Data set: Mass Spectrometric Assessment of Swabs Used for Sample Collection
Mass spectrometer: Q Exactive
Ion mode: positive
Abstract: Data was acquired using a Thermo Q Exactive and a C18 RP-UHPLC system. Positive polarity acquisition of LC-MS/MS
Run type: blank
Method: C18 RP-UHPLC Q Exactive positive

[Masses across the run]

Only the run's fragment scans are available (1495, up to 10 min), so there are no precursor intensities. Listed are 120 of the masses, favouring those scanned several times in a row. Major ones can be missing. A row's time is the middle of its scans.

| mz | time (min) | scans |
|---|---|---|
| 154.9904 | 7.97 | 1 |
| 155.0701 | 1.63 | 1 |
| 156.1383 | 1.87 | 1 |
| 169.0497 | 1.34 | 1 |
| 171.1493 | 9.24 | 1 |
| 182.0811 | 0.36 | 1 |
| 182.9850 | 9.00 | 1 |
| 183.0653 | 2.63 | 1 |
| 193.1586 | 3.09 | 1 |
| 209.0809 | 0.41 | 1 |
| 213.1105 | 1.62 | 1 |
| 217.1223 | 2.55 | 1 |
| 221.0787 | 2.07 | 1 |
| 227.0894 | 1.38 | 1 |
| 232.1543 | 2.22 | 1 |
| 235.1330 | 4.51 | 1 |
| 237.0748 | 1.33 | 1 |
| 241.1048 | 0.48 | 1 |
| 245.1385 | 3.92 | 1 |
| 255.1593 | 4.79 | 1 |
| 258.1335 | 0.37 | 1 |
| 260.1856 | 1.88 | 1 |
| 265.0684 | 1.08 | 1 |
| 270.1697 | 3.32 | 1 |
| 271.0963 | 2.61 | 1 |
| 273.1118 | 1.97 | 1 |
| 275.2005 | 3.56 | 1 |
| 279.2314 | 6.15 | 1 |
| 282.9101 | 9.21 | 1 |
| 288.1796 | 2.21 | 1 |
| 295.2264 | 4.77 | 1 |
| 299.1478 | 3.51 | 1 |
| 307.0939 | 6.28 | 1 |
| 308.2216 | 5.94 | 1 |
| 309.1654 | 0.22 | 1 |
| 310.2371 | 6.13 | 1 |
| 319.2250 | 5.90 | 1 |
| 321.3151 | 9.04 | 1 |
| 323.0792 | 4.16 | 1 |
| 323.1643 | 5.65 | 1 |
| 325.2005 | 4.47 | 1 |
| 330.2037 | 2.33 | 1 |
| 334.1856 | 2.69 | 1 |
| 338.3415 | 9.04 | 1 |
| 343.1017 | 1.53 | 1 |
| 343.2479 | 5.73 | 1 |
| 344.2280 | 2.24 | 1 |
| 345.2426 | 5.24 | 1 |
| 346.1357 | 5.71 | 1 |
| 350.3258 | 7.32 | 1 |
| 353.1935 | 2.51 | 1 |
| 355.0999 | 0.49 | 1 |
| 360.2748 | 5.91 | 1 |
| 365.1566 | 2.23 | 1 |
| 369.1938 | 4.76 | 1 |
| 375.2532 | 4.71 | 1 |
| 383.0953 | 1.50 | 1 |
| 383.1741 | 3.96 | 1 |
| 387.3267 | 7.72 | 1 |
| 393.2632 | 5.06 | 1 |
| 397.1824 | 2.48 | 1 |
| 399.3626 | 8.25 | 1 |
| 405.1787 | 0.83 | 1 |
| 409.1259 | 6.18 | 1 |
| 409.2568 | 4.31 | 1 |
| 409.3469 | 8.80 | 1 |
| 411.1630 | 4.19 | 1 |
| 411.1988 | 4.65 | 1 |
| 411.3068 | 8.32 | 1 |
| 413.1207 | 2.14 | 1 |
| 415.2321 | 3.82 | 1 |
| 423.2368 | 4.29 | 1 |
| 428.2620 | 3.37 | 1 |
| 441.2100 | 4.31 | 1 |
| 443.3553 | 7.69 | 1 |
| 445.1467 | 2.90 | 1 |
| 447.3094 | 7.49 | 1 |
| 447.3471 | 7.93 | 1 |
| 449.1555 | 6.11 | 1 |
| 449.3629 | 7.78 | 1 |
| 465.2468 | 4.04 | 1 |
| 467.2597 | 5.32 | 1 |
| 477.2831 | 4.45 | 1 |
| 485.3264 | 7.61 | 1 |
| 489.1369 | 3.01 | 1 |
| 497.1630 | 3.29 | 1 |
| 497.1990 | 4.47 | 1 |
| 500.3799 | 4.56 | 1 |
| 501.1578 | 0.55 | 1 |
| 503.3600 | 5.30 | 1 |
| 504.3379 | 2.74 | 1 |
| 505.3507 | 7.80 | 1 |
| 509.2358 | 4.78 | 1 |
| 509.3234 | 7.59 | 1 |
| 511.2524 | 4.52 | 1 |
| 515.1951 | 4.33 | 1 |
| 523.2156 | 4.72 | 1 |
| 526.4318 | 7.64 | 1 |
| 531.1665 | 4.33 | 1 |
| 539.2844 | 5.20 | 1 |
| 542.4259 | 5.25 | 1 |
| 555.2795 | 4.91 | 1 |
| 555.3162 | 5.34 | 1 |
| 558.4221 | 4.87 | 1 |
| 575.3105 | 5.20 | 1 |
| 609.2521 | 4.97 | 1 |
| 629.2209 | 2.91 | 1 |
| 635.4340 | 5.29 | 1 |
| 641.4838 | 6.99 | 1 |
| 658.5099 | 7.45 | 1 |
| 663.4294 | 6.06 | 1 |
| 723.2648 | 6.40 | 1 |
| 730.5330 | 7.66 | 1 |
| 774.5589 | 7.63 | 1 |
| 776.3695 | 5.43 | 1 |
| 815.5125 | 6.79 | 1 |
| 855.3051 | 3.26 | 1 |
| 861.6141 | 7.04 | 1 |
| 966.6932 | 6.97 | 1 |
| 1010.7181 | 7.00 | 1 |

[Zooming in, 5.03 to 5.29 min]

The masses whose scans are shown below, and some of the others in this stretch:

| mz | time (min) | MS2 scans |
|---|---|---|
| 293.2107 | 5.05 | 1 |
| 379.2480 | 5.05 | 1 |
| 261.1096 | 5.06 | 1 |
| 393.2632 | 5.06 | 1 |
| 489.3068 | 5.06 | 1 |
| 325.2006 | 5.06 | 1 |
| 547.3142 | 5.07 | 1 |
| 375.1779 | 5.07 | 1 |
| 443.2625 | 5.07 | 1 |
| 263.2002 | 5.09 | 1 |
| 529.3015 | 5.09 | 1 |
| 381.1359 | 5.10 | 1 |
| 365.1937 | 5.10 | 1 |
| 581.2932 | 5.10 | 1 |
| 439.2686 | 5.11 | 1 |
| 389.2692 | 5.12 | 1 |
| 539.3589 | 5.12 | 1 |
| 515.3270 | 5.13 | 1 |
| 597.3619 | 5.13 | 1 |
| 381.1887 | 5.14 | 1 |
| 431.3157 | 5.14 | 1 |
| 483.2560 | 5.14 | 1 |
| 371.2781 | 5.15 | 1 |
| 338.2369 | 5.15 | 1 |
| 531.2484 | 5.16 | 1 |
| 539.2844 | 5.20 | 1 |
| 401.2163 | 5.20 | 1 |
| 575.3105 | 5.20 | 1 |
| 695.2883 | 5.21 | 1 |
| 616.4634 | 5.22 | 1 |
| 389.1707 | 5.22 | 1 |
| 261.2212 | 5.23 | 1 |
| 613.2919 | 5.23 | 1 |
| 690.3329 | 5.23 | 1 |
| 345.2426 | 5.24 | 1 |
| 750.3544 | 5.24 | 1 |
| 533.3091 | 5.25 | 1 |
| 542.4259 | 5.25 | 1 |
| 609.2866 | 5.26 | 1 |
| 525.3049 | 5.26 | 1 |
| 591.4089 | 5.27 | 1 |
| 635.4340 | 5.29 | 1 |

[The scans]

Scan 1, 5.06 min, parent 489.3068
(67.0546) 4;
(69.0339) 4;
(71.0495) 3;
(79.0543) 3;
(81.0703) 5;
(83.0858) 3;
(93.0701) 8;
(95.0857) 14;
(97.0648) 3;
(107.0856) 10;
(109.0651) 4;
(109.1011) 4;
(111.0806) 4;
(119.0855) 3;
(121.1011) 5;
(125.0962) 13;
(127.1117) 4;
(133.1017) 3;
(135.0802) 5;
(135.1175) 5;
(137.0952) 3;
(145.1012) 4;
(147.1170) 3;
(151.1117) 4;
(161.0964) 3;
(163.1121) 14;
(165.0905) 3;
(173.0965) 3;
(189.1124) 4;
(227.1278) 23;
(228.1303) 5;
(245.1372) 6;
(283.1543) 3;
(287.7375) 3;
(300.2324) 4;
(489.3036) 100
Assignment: Candidate ion formulas, none certain: C26H41N4O5+, score 0.22. Low-mass fragments fit 163.1121 C11H15O+, 151.1117 C10H15O+, 147.1170 C11H15+, 145.1012 C11H13+, 135.1175 C10H15+, 133.1017 C10H13+, 127.1117 C8H15O+, 125.0962 C8H13O+, 121.1011 C9H13+, 119.0855 C9H11+, 111.0806 C7H11O+, 109.1011 C8H13+, 109.0651 C7H9O+, 107.0856 C8H11+, 97.0648 C6H9O+, 95.0857 C7H11+, 93.0701 C7H9+, 83.0858 C6H11+, 81.0703 C6H9+, 79.0543 C6H7+, 71.0495 C4H7O+, 69.0339 C4H5O+, 67.0546 C5H7+.

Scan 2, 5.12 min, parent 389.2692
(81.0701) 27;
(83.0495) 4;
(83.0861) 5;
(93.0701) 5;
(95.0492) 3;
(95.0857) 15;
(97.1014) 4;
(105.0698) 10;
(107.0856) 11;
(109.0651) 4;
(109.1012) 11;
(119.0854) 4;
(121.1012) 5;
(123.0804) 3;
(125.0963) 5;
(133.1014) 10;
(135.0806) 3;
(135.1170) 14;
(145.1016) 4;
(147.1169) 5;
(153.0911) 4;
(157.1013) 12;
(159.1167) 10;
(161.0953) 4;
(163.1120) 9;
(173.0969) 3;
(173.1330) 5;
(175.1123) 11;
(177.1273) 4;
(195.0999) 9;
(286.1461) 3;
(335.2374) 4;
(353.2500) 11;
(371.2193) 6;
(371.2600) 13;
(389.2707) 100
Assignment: C24H37O4+; most likely C24H36O4 as [M+H]+. No structure assigned.
Chance of each structure for C24H36O4 [M+H]+: 3beta-Hydroxy-7-oxochol-5-en-24-oic Acid, CC(CCC(=O)O)C1CCC2C3C(=O)C=C4CC(O)CCC4(C)C3CCC12C, p=0.15; 3beta-Hydroxy-11-oxo-5beta-chol-8-en-24-oic Acid, CC(CCC(=O)O)C1CCC2C3=C(C(=O)CC21C)C1(C)CCC(O)CC1CC3, p=0.07; not listed, p=0.78
Assigned peaks: 81.0701 = C6H9+; 83.0495 = C5H7O+; 83.0861 = C6H11+; 93.0701 = C7H9+; 95.0492 = C6H7O+; 95.0857 = C7H11+; 97.1014 = C7H13+; 105.0698 = C8H9+; 107.0856 = C8H11+; 109.0651 = C7H9O+; 109.1012 = C8H13+; 119.0854 = C9H11+; 121.1012 = C9H13+; 123.0804 = C8H11O+; 125.0963 = C8H13O+; 133.1014 = C10H13+; 135.0806 = C9H11O+; 135.1170 = C10H15+; 145.1016 = C11H13+; 147.1169 = C11H15+; 153.0911 = C9H13O2+; 157.1013 = C12H13+; 159.1167 = C12H15+; 161.0953 = C11H13O+; 163.1120 = C11H15O+; 173.0969 = C12H13O+; 173.1330 = C13H17+; 175.1123 = C12H15O+; 177.1273 = C12H17O+; 335.2374 = C24H31O+; 389.2707 = C24H37O4+ (precursor)

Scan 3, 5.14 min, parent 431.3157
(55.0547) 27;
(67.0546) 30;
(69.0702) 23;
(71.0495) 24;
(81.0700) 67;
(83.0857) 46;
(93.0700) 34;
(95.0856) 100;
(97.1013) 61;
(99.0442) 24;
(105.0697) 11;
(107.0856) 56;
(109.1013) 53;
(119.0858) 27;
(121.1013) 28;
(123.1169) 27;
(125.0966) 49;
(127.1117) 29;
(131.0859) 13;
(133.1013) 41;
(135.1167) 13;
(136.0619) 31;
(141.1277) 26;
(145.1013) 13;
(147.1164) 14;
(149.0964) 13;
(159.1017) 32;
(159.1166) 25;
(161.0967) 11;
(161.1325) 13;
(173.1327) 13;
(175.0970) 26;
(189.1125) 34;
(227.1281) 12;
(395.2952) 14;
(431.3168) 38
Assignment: The ion is C27H43O4+.
Assigned peaks: 55.0547 = C4H7+; 67.0546 = C5H7+; 69.0702 = C5H9+; 71.0495 = C4H7O+; 81.0700 = C6H9+; 83.0857 = C6H11+; 93.0700 = C7H9+; 95.0856 = C7H11+; 97.1013 = C7H13+; 99.0442 = C5H7O2+; 105.0697 = C8H9+; 107.0856 = C8H11+; 109.1013 = C8H13+; 119.0858 = C9H11+; 121.1013 = C9H13+; 123.1169 = C9H15+; 125.0966 = C8H13O+; 127.1117 = C8H15O+; 131.0859 = C10H11+; 133.1013 = C10H13+; 135.1167 = C10H15+; 141.1277 = C9H17O+; 145.1013 = C11H13+; 147.1164 = C11H15+; 149.0964 = C10H13O+; 159.1017 = C8H15O3+; 159.1166 = C12H15+; 161.0967 = C11H13O+; 161.1325 = C12H17+; 173.1327 = C13H17+; 175.0970 = C8H15O4+; 189.1125 = C9H17O4+; 227.1281 = C12H19O4+; 395.2952 = C27H39O2+; 431.3168 = C27H43O4+ (precursor)

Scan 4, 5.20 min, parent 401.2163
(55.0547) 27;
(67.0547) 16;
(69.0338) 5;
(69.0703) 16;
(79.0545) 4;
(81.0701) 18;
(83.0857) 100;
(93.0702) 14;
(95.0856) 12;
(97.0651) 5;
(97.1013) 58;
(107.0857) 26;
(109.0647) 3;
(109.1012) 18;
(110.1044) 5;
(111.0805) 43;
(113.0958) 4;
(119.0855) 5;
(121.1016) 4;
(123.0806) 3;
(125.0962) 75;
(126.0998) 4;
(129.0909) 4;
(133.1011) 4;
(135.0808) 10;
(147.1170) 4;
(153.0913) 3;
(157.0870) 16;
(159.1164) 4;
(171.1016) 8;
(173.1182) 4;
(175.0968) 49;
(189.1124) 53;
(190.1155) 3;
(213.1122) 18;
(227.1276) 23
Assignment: Tentative composition C20H33O8+.
Assigned peaks: 55.0547 = C4H7+; 67.0547 = C5H7+; 69.0338 = C4H5O+; 69.0703 = C5H9+; 79.0545 = C6H7+; 81.0701 = C6H9+; 83.0857 = C6H11+; 93.0702 = C7H9+; 95.0856 = C7H11+; 97.0651 = C6H9O+; 97.1013 = C7H13+; 107.0857 = C8H11+; 109.1012 = C8H13+; 111.0805 = C7H11O+; 119.0855 = C9H11+; 125.0962 = C8H13O+; 133.1011 = C10H13+; 135.0808 = C9H11O+; 157.0870 = C8H13O3+; 159.1164 = C12H15+; 171.1016 = C9H15O3+; 175.0968 = C8H15O4+; 189.1124 = C9H17O4+; 213.1122 = C11H17O4+; 227.1276 = C12H19O4+

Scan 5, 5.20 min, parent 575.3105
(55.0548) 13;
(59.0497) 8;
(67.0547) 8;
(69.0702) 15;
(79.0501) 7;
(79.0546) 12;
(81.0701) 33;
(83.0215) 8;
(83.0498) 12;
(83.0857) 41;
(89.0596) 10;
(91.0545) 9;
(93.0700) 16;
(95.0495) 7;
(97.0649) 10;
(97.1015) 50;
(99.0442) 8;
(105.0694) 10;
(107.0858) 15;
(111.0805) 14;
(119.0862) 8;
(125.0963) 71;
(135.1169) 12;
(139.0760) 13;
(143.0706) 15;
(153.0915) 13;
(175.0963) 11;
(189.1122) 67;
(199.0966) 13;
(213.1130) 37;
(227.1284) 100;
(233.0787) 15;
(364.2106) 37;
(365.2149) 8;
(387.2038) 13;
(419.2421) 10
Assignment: Low-mass fragments fit 153.0915 C9H13O2+, 143.0706 C7H11O3+, 139.0760 C8H11O2+, 135.1169 C10H15+, 125.0963 C8H13O+, 119.0862 C9H11+, 111.0805 C7H11O+, 107.0858 C8H11+, 105.0694 C8H9+, 99.0442 C5H7O2+, 97.1015 C7H13+, 97.0649 C6H9O+, 95.0495 C6H7O+, 93.0700 C7H9+, 91.0545 C7H7+, 89.0596 C4H9O2+, 83.0857 C6H11+, 83.0498 C5H7O+, 81.0701 C6H9+, 79.0546 C6H7+, 69.0702 C5H9+, 67.0547 C5H7+, 59.0497 C3H7O+, 55.0548 C4H7+.

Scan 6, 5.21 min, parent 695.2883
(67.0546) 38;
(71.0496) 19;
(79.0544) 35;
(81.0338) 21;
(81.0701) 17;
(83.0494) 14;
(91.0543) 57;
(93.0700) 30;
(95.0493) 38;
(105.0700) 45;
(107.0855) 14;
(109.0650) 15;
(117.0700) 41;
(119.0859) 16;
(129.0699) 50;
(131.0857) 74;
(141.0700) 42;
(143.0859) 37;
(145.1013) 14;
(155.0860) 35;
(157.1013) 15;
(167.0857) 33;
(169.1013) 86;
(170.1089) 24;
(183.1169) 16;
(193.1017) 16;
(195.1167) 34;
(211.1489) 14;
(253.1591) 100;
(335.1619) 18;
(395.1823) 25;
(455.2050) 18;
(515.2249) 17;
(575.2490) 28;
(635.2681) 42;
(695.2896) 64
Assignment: C32H48NaO15+; most likely C32H48O15 as [M+Na]+. No structure assigned. This ion alone may not settle the call.
Assigned peaks: 67.0546 = C5H7+; 71.0496 = C4H7O+; 79.0544 = C6H7+; 81.0338 = C5H5O+; 81.0701 = C6H9+; 83.0494 = C5H7O+; 91.0543 = C7H7+; 93.0700 = C7H9+; 95.0493 = C6H7O+; 105.0700 = C8H9+; 107.0855 = C8H11+; 109.0650 = C7H9O+; 117.0700 = C9H9+; 119.0859 = C9H11+; 129.0699 = C10H9+; 131.0857 = C10H11+; 141.0700 = C11H9+; 143.0859 = C11H11+; 145.1013 = C11H13+; 155.0860 = C12H11+; 157.1013 = C12H13+; 167.0857 = C13H11+; 169.1013 = C13H13+; 170.1089 = C13H14+•; 183.1169 = C14H15+; 193.1017 = C15H13+; 195.1167 = C15H15+; 211.1489 = C16H19+; 253.1591 = C18H21O+; 335.1619 = C20H24NaO3+; 395.1823 = C22H28NaO5+; 455.2050 = C24H32NaO7+; 515.2249 = C26H36NaO9+; 635.2681 = C30H44NaO13+; 695.2896 = C32H48NaO15+ (precursor)

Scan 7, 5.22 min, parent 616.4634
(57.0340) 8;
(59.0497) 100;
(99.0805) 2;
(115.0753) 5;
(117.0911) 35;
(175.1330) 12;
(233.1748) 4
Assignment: [M+NH4]+ of C30H62O11, probably PPG (10), CC(O)COC(C)COC(C)COC(C)COC(C)COC(C)COC(C)COC(C)COC(C)COC(C)CO. Class: Organooxygen compounds.
Chance of each structure for C30H62O11 [M+NH4]+: PPG (10), CC(O)COC(C)COC(C)COC(C)COC(C)COC(C)COC(C)COC(C)COC(C)COC(C)CO, p=0.81; CC(O)COC(C)COC(C)COC(C)COC(C)COCC(C)OCC(C)OCC(C)OCC(C)OCC(C)O, p=0.06; not listed, p=0.13
Assigned peaks: 57.0340 = C3H5O+; 59.0497 = C3H7O+; 115.0753 = C6H11O2+; 117.0911 = C6H13O2+; 175.1330 = C9H19O3+

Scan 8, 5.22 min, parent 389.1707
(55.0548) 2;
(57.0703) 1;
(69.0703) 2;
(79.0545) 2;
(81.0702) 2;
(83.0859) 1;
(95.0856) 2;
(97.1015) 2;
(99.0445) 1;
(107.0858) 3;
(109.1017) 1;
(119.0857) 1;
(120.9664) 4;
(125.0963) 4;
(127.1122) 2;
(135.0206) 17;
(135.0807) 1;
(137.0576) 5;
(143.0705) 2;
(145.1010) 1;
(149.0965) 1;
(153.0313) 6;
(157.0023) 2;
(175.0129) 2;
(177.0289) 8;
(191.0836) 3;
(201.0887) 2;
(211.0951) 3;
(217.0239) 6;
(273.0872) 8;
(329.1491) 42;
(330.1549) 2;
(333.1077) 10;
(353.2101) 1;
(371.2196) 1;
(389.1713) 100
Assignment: C16H31NaO7P+; most likely C16H31O7P as [M+Na]+. No structure assigned.
Assigned peaks: 69.0703 = C5H9+; 81.0702 = C6H9+; 95.0856 = C7H11+; 97.1015 = C7H13+; 107.0858 = C8H11+; 125.0963 = C8H13O+; 137.0576 = C6H10NaO2+; 143.0705 = C7H11O3+; 157.0023 = C4H7NaO3P+; 177.0289 = C4H11NaO4P+; 211.0951 = C9H16NaO4+; 217.0239 = C6H11NaO5P+; 273.0872 = C10H19NaO5P+; 329.1491 = C14H27NaO5P+; 333.1077 = C12H23NaO7P+; 389.1713 = C16H31NaO7P+ (precursor)

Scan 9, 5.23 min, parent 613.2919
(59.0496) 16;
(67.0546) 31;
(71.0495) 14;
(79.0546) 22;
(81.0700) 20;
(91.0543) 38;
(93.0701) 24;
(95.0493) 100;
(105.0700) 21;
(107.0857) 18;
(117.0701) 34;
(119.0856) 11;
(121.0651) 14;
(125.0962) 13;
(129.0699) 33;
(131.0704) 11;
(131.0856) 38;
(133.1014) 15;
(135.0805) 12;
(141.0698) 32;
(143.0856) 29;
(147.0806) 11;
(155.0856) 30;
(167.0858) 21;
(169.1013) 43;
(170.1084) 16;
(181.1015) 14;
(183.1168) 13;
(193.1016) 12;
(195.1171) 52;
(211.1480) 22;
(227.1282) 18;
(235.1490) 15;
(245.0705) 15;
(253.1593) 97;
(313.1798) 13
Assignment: Candidate ion formulas, none certain: C24H45N4O14+, score 0.38. Low-mass fragments fit 169.1013 C13H13+, 155.0856 C12H11+, 143.0856 C11H11+, 141.0698 C11H9+, 135.0805 C9H11O+, 133.1014 C10H13+, 131.0856 C10H11+, 131.0704 C6H11O3+, 129.0699 C10H9+, 125.0962 C8H13O+, 121.0651 C8H9O+, 119.0856 C9H11+, 117.0701 C9H9+, 107.0857 C8H11+, 105.0700 C8H9+, 95.0493 C6H7O+, 93.0701 C7H9+, 91.0543 C7H7+, 81.0700 C6H9+, 79.0546 C6H7+, 71.0495 C4H7O+, 67.0546 C5H7+, 59.0496 C3H7O+.

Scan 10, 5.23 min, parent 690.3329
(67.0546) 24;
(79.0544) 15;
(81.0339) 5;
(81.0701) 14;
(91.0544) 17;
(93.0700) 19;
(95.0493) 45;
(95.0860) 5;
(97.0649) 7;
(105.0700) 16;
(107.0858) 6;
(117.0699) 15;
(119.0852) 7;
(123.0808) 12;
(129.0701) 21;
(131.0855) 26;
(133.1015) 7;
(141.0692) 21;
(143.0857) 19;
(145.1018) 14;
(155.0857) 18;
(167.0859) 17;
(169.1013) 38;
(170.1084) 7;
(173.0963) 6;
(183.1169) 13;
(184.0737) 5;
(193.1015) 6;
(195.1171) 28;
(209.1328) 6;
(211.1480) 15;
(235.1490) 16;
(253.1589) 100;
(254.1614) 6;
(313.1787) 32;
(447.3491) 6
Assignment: Comes out with scan 6, and the two masses fit one molecule, C32H48O15, as [M+Na]+ there and [M+NH4]+ here. The ion is then C32H52NO15+.
Assigned peaks: 67.0546 = C5H7+; 79.0544 = C6H7+; 81.0339 = C5H5O+; 81.0701 = C6H9+; 91.0544 = C7H7+; 93.0700 = C7H9+; 95.0493 = C6H7O+; 95.0860 = C7H11+; 97.0649 = C6H9O+; 105.0700 = C8H9+; 107.0858 = C8H11+; 117.0699 = C9H9+; 119.0852 = C9H11+; 123.0808 = C8H11O+; 129.0701 = C10H9+; 131.0855 = C10H11+; 133.1015 = C10H13+; 141.0692 = C11H9+; 143.0857 = C11H11+; 145.1018 = C11H13+; 155.0857 = C12H11+; 167.0859 = C13H11+; 169.1013 = C13H13+; 173.0963 = C12H13O+; 183.1169 = C14H15+; 193.1015 = C15H13+; 195.1171 = C15H15+; 209.1328 = C16H17+; 211.1480 = C16H19+; 235.1490 = C18H19+; 253.1589 = C18H21O+; 447.3491 = C28H47O4+

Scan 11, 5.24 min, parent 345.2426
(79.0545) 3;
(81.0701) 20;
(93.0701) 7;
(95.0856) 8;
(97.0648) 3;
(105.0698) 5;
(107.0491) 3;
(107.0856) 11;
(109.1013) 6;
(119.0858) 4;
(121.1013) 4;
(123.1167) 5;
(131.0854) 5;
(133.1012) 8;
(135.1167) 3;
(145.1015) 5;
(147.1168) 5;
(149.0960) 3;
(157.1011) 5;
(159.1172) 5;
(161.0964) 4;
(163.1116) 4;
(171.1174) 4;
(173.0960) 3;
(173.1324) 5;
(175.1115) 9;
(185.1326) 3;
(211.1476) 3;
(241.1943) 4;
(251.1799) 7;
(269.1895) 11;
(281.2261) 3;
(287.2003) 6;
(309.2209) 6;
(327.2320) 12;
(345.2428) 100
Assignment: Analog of Dehydroepiandrosterone (CC12CCC3C(CC=C4CC(O)CCC43C)C1CCC2=O); mass difference +56.0262, +C3H4O. Likely C22H32O3, observed as [M+H]+. The formula is firmer than the structure.
Assigned peaks: 79.0545 = C6H7+; 81.0701 = C6H9+; 93.0701 = C7H9+; 95.0856 = C7H11+; 97.0648 = C6H9O+; 105.0698 = C8H9+; 107.0856 = C8H11+; 109.1013 = C8H13+; 119.0858 = C9H11+; 121.1013 = C9H13+; 131.0854 = C10H11+; 133.1012 = C10H13+; 135.1167 = C10H15+; 145.1015 = C11H13+; 147.1168 = C11H15+; 149.0960 = C10H13O+; 157.1011 = C12H13+; 159.1172 = C12H15+; 161.0964 = C11H13O+; 163.1116 = C11H15O+; 171.1174 = C13H15+; 173.0960 = C12H13O+; 173.1324 = C13H17+; 175.1115 = C12H15O+; 185.1326 = C14H17+; 211.1476 = C16H19+; 269.1895 = C19H25O+; 287.2003 = C19H27O2+; 309.2209 = C22H29O+; 327.2320 = C22H31O2+; 345.2428 = C22H33O3+ (precursor)

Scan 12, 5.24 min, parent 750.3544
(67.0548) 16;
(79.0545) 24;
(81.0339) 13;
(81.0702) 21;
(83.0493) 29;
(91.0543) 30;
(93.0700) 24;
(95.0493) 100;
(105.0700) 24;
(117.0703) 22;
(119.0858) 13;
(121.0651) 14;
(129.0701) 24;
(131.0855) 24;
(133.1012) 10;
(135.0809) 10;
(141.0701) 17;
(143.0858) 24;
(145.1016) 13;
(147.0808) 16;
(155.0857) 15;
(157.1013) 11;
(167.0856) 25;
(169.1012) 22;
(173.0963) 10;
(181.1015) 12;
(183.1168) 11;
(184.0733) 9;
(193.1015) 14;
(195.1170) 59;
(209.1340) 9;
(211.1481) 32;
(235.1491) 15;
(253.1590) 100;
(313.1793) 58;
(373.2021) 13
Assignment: C34H56NO17+; most likely C34H52O17 as [M+NH4]+. No structure assigned.
Assigned peaks: 67.0548 = C5H7+; 79.0545 = C6H7+; 81.0339 = C5H5O+; 81.0702 = C6H9+; 83.0493 = C5H7O+; 91.0543 = C7H7+; 93.0700 = C7H9+; 95.0493 = C6H7O+; 105.0700 = C8H9+; 117.0703 = C9H9+; 119.0858 = C9H11+; 121.0651 = C8H9O+; 129.0701 = C10H9+; 131.0855 = C10H11+; 133.1012 = C10H13+; 135.0809 = C9H11O+; 141.0701 = C11H9+; 143.0858 = C11H11+; 145.1016 = C11H13+; 147.0808 = C10H11O+; 155.0857 = C12H11+; 157.1013 = C12H13+; 167.0856 = C13H11+; 169.1012 = C13H13+; 173.0963 = C12H13O+; 181.1015 = C14H13+; 183.1168 = C14H15+; 193.1015 = C15H13+; 195.1170 = C15H15+; 211.1481 = C16H19+; 235.1491 = C18H19+; 253.1590 = C18H21O+; 313.1793 = C20H25O3+; 373.2021 = C22H29O5+

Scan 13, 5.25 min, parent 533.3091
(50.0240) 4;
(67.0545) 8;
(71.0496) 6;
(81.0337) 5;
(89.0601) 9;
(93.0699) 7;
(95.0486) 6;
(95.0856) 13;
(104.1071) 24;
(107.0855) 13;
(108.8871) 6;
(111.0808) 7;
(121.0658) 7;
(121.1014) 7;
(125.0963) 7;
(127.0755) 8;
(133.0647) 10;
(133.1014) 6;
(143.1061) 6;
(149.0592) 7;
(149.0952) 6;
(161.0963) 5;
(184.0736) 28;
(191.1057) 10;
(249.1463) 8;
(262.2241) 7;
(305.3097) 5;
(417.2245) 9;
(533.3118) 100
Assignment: Low-mass fragments fit 133.1014 C10H13+, 127.0755 C7H11O2+, 125.0963 C8H13O+, 121.1014 C9H13+, 111.0808 C7H11O+, 107.0855 C8H11+, 104.1071 C5H14NO+, 95.0856 C7H11+, 93.0699 C7H9+, 89.0601 C4H9O2+, 81.0337 C5H5O+, 71.0496 C4H7O+, 67.0545 C5H7+.

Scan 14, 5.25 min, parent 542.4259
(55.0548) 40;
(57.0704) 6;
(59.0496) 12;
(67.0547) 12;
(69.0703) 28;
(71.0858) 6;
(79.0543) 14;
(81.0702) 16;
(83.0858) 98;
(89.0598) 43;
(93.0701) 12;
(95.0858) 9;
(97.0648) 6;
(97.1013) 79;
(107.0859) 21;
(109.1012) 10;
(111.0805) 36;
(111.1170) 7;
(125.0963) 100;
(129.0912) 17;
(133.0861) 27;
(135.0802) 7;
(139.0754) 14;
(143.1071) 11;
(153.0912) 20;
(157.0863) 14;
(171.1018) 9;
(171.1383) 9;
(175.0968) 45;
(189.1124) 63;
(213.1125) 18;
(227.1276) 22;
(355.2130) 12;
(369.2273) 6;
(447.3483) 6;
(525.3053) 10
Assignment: C27H60NO9+; most likely C27H56O9 as [M+NH4]+. No structure assigned. A better scan would help confirm this.
Chance of each structure for C27H56O9 [M+NH4]+: CCCCCCCCCCCC(O)COCCOCCOCCOCCOCCOCCOCCO (in silico), p=0.08; CCCCCCCCCCCCOCOCCOCCOCCOCCOCCOCCOCCO, p=0.04; not listed, p=0.88
Assigned peaks: 55.0548 = C4H7+; 57.0704 = C4H9+; 59.0496 = C3H7O+; 67.0547 = C5H7+; 69.0703 = C5H9+; 71.0858 = C5H11+; 79.0543 = C6H7+; 81.0702 = C6H9+; 83.0858 = C6H11+; 89.0598 = C4H9O2+; 93.0701 = C7H9+; 95.0858 = C7H11+; 97.0648 = C6H9O+; 97.1013 = C7H13+; 107.0859 = C8H11+; 109.1012 = C8H13+; 111.0805 = C7H11O+; 111.1170 = C8H15+; 125.0963 = C8H13O+; 129.0912 = C7H13O2+; 133.0861 = C6H13O3+; 135.0802 = C9H11O+; 139.0754 = C8H11O2+; 143.1071 = C8H15O2+; 153.0912 = C9H13O2+; 157.0863 = C8H13O3+; 171.1018 = C9H15O3+; 171.1383 = C10H19O2+; 175.0968 = C8H15O4+; 189.1124 = C9H17O4+; 213.1125 = C11H17O4+; 227.1276 = C12H19O4+

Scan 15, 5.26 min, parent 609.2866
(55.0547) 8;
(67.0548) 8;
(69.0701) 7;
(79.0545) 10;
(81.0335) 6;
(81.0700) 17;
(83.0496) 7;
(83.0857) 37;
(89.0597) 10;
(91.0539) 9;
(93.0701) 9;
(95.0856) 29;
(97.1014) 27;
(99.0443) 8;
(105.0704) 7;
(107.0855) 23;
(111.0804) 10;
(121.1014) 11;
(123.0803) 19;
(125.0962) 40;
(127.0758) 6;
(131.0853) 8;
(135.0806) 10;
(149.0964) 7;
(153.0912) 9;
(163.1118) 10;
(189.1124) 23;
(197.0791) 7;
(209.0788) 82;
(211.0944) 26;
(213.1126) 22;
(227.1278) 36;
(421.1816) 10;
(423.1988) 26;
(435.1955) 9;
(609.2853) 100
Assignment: Low-mass fragments fit 163.1118 C11H15O+, 149.0964 C10H13O+, 135.0806 C9H11O+, 131.0853 C10H11+, 127.0758 C7H11O2+, 125.0962 C8H13O+, 123.0803 C8H11O+, 121.1014 C9H13+, 111.0804 C7H11O+, 107.0855 C8H11+, 105.0704 C8H9+, 99.0443 C5H7O2+, 97.1014 C7H13+, 95.0856 C7H11+, 93.0701 C7H9+, 91.0539 C7H7+, 89.0597 C4H9O2+, 83.0857 C6H11+, 83.0496 C5H7O+, 81.0700 C6H9+, 81.0335 C5H5O+, 79.0545 C6H7+, 69.0701 C5H9+, 67.0548 C5H7+, 55.0547 C4H7+.

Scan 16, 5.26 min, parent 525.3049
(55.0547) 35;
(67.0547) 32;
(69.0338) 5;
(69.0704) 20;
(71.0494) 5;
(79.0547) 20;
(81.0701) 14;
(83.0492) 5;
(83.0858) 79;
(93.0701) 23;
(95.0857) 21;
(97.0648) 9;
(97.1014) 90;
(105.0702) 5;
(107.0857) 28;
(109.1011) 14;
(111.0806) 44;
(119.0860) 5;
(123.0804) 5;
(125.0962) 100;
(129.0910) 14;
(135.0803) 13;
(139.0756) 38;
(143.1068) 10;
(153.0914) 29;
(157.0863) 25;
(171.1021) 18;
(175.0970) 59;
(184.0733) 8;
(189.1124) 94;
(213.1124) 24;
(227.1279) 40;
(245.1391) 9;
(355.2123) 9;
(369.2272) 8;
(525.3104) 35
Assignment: Candidate ion formulas, none certain: C28H45O9+, score 0.80. If C28H45O9+: fragments: 369.2272 C20H33O6+, 355.2123 C19H31O6+, 245.1391 C12H21O5+, 227.1279 C12H19O4+, 213.1124 C11H17O4+, 189.1124 C9H17O4+, 175.0970 C8H15O4+, 171.1021 C9H15O3+, 157.0863 C8H13O3+, 153.0914 C9H13O2+, 143.1068 C8H15O2+, 139.0756 C8H11O2+, 135.0803 C9H11O+, 129.0910 C7H13O2+, 125.0962 C8H13O+, 123.0804 C8H11O+, 119.0860 C9H11+, 111.0806 C7H11O+, 109.1011 C8H13+, 107.0857 C8H11+, 105.0702 C8H9+, 97.1014 C7H13+, 97.0648 C6H9O+, 95.0857 C7H11+, 93.0701 C7H9+, 83.0858 C6H11+, 83.0492 C5H7O+, 81.0701 C6H9+, 79.0547 C6H7+, 71.0494 C4H7O+, 69.0704 C5H9+, 69.0338 C4H5O+, 67.0547 C5H7+, 55.0547 C4H7+.

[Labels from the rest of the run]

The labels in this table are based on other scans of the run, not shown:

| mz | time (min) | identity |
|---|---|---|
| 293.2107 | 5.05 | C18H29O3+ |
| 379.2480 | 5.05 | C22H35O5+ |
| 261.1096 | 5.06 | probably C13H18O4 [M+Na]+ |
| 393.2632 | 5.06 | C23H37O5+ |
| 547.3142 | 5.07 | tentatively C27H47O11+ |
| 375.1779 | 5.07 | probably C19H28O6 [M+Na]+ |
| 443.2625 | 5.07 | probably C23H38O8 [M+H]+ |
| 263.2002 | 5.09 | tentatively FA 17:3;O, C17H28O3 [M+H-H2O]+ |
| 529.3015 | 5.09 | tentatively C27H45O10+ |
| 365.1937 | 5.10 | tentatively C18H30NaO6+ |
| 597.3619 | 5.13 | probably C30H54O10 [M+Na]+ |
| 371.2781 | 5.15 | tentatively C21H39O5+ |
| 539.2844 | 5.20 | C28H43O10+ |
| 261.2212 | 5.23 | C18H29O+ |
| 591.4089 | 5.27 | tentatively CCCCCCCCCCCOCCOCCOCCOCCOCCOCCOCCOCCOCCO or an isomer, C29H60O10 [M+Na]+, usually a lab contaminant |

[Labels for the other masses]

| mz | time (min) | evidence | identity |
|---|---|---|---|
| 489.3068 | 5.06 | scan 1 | unassigned |
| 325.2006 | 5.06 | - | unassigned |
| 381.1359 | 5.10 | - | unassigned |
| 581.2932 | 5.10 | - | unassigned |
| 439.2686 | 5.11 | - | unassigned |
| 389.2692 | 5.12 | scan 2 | probably C24H36O4 [M+H]+ |
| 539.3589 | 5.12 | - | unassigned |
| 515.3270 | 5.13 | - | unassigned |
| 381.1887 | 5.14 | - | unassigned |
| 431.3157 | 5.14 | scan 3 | C27H43O4+ |
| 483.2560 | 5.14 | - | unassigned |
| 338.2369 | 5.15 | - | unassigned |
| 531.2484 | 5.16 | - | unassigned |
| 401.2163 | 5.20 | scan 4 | tentatively C20H33O8+ |
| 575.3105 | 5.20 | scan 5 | unassigned |
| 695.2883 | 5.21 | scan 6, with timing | probably [M+Na]+ of the molecule that gives 690.3329 (C32H48O15) |
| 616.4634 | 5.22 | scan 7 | likely PPG (10), C30H62O11 [M+NH4]+, usually a lab contaminant |
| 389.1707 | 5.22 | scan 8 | probably C16H31O7P [M+Na]+ |
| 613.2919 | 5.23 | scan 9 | unassigned |
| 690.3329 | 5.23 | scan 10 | probably C32H48O15 [M+NH4]+ |
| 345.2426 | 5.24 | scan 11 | probably C22H32O3 [M+H]+ |
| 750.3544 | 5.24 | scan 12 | probably C34H52O17 [M+NH4]+ |
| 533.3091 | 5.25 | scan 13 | unassigned |
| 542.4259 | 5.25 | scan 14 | probably C27H56O9 [M+NH4]+ |
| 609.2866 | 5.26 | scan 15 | unassigned |
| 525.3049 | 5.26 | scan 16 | unassigned |
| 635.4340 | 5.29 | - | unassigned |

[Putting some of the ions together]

- At 5.23 min, 2 masses probably come from one molecule, C32H48O15: 690.3329 [M+NH4]+ and 695.2883 [M+Na]+.